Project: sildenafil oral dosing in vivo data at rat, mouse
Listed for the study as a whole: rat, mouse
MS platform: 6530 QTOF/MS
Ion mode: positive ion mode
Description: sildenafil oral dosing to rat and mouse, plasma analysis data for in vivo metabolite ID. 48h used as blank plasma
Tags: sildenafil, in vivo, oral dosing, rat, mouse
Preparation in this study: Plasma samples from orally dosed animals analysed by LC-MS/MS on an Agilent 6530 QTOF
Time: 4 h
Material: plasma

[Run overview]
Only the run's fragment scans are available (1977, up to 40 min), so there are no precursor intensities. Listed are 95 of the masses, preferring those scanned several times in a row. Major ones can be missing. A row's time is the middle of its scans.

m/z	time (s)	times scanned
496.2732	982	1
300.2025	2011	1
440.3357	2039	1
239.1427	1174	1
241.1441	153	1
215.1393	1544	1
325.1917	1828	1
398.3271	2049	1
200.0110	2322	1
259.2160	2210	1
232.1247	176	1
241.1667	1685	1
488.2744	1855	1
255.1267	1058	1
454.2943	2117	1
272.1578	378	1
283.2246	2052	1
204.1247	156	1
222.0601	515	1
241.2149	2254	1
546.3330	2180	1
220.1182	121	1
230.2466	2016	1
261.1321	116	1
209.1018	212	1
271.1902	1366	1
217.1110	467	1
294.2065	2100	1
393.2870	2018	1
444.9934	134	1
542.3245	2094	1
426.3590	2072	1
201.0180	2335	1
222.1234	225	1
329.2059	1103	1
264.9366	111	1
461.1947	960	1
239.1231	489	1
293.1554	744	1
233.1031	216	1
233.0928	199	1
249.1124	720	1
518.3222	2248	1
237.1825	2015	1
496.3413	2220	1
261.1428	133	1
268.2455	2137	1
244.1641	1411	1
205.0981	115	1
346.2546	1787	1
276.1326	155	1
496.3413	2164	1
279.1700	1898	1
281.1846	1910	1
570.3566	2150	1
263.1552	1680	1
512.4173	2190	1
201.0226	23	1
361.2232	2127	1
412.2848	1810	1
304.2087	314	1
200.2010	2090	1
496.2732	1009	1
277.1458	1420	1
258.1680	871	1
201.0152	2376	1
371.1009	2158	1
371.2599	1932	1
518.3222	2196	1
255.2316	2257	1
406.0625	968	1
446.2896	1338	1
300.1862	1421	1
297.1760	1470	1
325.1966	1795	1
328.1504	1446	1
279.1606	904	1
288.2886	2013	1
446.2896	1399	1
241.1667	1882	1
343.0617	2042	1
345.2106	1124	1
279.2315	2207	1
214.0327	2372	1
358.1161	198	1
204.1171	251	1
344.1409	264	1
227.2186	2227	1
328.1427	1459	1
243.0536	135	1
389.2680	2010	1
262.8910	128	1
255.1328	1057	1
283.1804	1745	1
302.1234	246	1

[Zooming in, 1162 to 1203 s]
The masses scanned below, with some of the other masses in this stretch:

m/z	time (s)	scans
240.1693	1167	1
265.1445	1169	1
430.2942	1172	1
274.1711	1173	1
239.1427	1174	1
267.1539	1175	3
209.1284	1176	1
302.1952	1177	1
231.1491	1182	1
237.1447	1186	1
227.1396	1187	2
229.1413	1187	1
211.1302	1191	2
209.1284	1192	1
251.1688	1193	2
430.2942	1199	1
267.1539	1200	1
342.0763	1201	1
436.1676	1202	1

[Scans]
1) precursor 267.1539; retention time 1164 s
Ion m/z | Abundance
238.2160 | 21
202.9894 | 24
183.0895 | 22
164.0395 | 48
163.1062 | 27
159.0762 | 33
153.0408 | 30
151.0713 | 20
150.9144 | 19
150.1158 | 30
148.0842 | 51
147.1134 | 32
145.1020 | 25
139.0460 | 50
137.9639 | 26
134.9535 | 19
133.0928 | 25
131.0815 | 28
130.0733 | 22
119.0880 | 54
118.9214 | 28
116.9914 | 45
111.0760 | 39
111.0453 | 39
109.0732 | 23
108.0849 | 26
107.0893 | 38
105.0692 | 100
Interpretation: Low-mass fragments fit 145.1020 C11H13+.

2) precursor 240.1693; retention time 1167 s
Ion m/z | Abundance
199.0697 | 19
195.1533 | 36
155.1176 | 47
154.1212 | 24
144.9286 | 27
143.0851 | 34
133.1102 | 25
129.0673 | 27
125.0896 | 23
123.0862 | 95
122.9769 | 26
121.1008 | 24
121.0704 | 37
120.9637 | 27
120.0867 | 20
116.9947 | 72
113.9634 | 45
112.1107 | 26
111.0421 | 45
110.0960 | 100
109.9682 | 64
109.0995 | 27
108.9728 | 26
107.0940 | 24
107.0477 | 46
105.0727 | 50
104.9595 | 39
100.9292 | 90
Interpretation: Low-mass fragments fit 121.1008 C9H13+, 110.0960 C7H12N+.

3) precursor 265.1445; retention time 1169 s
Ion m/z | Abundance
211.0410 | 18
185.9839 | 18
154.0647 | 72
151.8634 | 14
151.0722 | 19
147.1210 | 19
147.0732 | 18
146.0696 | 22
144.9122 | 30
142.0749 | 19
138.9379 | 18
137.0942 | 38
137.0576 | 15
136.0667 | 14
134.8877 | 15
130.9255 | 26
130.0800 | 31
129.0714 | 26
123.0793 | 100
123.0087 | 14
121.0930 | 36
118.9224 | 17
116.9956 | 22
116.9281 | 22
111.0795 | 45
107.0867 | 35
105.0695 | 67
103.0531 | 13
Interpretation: Ion C15H21O4+, likely [M+H]+ of C15H20O4; structure open. Much of the strong signal is not assigned to this ion.

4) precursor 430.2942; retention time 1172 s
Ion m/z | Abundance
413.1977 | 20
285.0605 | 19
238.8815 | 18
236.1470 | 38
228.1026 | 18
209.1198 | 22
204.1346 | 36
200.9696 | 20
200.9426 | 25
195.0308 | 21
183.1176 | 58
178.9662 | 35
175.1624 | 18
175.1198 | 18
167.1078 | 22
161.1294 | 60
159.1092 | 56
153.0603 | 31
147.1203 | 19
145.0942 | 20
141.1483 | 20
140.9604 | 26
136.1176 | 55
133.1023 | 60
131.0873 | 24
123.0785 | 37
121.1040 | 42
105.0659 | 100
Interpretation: Low-mass fragments fit 167.1078 C10H15O2+, 133.1023 C10H13+.

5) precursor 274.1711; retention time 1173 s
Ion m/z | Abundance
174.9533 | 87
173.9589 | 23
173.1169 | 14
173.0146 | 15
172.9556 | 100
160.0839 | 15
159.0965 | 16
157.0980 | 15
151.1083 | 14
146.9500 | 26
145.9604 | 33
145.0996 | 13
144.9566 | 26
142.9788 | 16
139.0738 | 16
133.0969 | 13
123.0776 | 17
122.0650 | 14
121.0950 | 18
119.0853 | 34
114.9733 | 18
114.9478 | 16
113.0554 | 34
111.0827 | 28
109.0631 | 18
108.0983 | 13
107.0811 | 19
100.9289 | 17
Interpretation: Low-mass fragments fit 107.0811 C3H11N2O2+.

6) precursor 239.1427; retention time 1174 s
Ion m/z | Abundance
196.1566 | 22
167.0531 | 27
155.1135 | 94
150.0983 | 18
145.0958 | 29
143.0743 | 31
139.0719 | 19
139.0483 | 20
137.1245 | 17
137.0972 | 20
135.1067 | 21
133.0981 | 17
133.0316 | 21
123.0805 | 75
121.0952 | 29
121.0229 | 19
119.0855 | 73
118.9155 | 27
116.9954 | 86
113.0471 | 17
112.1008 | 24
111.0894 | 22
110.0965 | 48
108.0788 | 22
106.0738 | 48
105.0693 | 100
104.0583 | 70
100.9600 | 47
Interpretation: Low-mass fragments fit 137.0972 C9H13O+, 119.0855 C9H11+.

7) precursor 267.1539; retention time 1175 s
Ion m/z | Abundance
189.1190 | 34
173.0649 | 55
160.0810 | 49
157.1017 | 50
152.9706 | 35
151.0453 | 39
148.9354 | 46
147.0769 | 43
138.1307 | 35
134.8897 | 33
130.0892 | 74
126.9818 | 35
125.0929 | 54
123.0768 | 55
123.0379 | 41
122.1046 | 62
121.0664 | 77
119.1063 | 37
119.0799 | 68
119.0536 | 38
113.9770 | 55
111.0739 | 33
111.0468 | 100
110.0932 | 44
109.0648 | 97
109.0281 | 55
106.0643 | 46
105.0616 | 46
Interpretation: Low-mass fragments fit 119.1063 C6H15O2+.

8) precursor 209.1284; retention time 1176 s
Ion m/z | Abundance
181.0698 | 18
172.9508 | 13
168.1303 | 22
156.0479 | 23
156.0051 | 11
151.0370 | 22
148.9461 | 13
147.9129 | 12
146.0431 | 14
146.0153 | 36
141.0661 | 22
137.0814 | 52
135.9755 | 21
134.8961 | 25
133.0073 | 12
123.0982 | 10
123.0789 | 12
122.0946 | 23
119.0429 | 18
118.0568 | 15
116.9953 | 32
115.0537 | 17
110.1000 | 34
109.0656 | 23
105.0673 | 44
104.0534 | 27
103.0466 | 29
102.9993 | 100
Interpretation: Precursor loses C5H8 to 141.0661. Low-mass fragments fit 109.0656 C7H9O+.

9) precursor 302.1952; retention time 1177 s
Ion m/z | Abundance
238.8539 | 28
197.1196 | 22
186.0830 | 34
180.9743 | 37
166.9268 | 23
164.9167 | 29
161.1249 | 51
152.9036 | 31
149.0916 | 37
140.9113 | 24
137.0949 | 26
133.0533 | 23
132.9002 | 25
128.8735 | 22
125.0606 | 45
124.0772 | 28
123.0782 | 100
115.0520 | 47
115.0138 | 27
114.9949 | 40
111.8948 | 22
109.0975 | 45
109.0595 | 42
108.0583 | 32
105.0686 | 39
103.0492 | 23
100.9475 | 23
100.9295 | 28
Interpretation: Low-mass fragments fit 125.0606 C7H9O2+.

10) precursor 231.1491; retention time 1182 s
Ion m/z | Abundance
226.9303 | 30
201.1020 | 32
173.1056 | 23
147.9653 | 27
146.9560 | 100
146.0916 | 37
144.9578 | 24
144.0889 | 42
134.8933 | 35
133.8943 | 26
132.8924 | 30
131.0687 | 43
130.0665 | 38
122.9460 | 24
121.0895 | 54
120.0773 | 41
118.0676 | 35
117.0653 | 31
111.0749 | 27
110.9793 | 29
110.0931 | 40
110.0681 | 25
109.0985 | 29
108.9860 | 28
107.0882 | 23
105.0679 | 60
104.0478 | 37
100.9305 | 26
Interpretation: Best ion formula, uncertain: C14H19N2O+. Much of the strong signal is not assigned to this ion.

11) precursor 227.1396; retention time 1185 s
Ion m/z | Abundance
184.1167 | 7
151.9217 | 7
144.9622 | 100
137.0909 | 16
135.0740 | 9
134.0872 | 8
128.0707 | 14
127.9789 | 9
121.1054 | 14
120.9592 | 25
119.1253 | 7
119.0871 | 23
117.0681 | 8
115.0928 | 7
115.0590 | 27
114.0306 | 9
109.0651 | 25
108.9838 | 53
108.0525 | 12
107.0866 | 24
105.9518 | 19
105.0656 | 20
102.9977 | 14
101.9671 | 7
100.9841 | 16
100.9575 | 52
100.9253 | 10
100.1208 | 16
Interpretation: Low-mass fragments fit 107.0866 C8H11+, 105.0656 C3H9N2O2+.

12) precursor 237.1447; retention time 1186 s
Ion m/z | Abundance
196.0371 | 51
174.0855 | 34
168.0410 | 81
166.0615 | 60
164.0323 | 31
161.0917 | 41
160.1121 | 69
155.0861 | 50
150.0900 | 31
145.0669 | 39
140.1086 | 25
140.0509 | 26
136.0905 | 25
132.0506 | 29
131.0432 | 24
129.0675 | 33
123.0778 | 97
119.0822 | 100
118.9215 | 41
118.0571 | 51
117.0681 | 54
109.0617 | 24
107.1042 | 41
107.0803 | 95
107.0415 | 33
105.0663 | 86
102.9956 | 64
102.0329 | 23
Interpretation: Low-mass fragments fit 161.0917 C6H13N2O3+, 107.0803 C3H11N2O2+.

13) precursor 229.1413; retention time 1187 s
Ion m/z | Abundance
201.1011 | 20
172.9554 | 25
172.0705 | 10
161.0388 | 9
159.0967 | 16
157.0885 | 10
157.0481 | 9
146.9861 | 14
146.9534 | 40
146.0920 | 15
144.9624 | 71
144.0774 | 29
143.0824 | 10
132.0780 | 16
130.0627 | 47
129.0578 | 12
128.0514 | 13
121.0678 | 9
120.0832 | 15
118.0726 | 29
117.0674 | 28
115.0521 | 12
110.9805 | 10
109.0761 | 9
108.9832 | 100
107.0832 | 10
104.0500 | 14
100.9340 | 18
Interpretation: Low-mass fragments fit 172.0705 C6H10N3O3+, 109.0761 C6H9N2+, 104.0500 C7H6N+.

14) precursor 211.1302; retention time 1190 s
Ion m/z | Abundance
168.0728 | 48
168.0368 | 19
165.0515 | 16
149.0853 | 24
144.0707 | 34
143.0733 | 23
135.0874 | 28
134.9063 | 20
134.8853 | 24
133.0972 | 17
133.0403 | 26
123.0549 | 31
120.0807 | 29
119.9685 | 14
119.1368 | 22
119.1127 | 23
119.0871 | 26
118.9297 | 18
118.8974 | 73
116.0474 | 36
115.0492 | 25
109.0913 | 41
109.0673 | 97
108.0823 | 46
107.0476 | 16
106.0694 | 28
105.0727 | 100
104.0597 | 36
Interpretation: Unknown.

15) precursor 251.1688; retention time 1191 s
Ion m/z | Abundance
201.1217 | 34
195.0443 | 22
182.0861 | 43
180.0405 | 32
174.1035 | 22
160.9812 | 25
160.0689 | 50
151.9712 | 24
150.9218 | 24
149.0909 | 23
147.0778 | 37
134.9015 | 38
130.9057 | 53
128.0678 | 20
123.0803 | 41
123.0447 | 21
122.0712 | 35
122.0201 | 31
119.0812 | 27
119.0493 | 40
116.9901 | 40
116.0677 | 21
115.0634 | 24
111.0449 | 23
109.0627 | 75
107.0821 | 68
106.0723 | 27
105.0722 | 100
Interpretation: Low-mass fragments fit 149.0909 C5H13N2O3+.

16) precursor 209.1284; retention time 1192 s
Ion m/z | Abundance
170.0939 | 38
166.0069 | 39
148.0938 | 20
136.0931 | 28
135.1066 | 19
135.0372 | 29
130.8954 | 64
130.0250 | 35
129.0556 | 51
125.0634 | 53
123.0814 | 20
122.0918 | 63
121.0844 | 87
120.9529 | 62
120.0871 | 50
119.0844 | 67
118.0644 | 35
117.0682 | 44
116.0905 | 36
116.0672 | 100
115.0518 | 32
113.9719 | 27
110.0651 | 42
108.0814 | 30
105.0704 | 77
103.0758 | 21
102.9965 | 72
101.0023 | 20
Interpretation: The ion at 105.0704 would be the monomer if this is a proton-bound dimer. Precursor loses C3H9NO2 to 118.0644. Low-mass fragments fit 108.0814 C7H10N+, 105.0704 C8H9+.

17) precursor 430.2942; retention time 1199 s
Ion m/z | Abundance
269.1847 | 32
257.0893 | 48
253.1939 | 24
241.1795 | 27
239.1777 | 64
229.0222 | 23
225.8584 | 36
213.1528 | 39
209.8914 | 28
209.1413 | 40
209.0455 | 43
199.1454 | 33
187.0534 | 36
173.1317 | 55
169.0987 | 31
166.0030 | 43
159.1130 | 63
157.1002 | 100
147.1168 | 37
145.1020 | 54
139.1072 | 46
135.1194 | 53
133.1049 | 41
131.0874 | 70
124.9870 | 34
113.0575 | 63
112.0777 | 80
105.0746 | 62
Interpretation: Best ion formula, uncertain: C26H40NO4+. Much of the strong signal is not assigned to this ion.

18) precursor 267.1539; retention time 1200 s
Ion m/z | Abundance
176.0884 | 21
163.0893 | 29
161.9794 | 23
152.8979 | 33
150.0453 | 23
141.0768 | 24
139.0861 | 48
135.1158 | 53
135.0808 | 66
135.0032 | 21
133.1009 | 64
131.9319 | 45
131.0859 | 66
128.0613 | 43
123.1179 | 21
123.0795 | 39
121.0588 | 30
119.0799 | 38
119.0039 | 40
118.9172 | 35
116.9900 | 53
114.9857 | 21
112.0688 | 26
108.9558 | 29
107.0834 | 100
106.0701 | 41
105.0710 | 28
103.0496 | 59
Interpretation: Low-mass fragments fit 133.1009 C10H13+, 131.0859 C10H11+, 123.1179 C9H15+, 105.0710 C8H9+, 103.0496 C3H7N2O2+.

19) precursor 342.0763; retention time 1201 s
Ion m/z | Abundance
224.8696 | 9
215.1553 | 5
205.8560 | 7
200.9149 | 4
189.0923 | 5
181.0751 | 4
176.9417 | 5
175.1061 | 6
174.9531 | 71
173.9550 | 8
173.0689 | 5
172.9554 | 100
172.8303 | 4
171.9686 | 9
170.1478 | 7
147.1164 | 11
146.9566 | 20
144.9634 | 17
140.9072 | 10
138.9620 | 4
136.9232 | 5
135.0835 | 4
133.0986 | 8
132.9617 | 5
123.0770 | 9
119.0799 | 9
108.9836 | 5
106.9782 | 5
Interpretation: Best ion formula, uncertain: C15H18Cl2N3O2+. Confidence 0.75.
Peaks:
- m/z 132.9617 C5H3Cl2+
- m/z 147.1164 C11H15+ loss of C4H3Cl2N3O2
- m/z 172.9554 C7H3Cl2O+ loss of C8H15N3O
- m/z 189.0923 C12H13O2+ loss of C3H5Cl2N3

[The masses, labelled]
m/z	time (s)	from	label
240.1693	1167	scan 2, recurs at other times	unlabelled (perhaps background, or a peak's tail)
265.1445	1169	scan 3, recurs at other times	probably C15H20O4 [M+H]+ (the spectrum may be mixed) (perhaps background, or a peak's tail)
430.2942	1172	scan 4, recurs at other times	unlabelled (perhaps background, or a peak's tail)
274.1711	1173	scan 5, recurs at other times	unlabelled (perhaps background, or a peak's tail)
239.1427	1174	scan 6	unlabelled
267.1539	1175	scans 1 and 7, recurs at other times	unlabelled (perhaps background, or a peak's tail)
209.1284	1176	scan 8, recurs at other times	unlabelled (perhaps background, or a peak's tail)
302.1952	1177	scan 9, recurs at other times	unlabelled (perhaps background, or a peak's tail)
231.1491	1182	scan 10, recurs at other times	tentatively C14H19N2O+ (the spectrum may be mixed) (perhaps background, or a peak's tail)
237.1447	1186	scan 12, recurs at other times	unlabelled (perhaps background, or a peak's tail)
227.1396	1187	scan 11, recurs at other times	unlabelled (perhaps background, or a peak's tail)
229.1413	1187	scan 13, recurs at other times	unlabelled (perhaps background, or a peak's tail)
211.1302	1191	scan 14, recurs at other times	unlabelled (perhaps background, or a peak's tail)
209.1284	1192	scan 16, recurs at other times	unlabelled (perhaps background, or a peak's tail)
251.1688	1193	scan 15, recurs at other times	unlabelled (perhaps background, or a peak's tail)
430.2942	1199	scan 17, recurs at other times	tentatively C26H40NO4+ (the spectrum may be mixed) (perhaps background, or a peak's tail)
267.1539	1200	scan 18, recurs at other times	unlabelled (perhaps background, or a peak's tail)
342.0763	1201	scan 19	tentatively C15H18Cl2N3O2+
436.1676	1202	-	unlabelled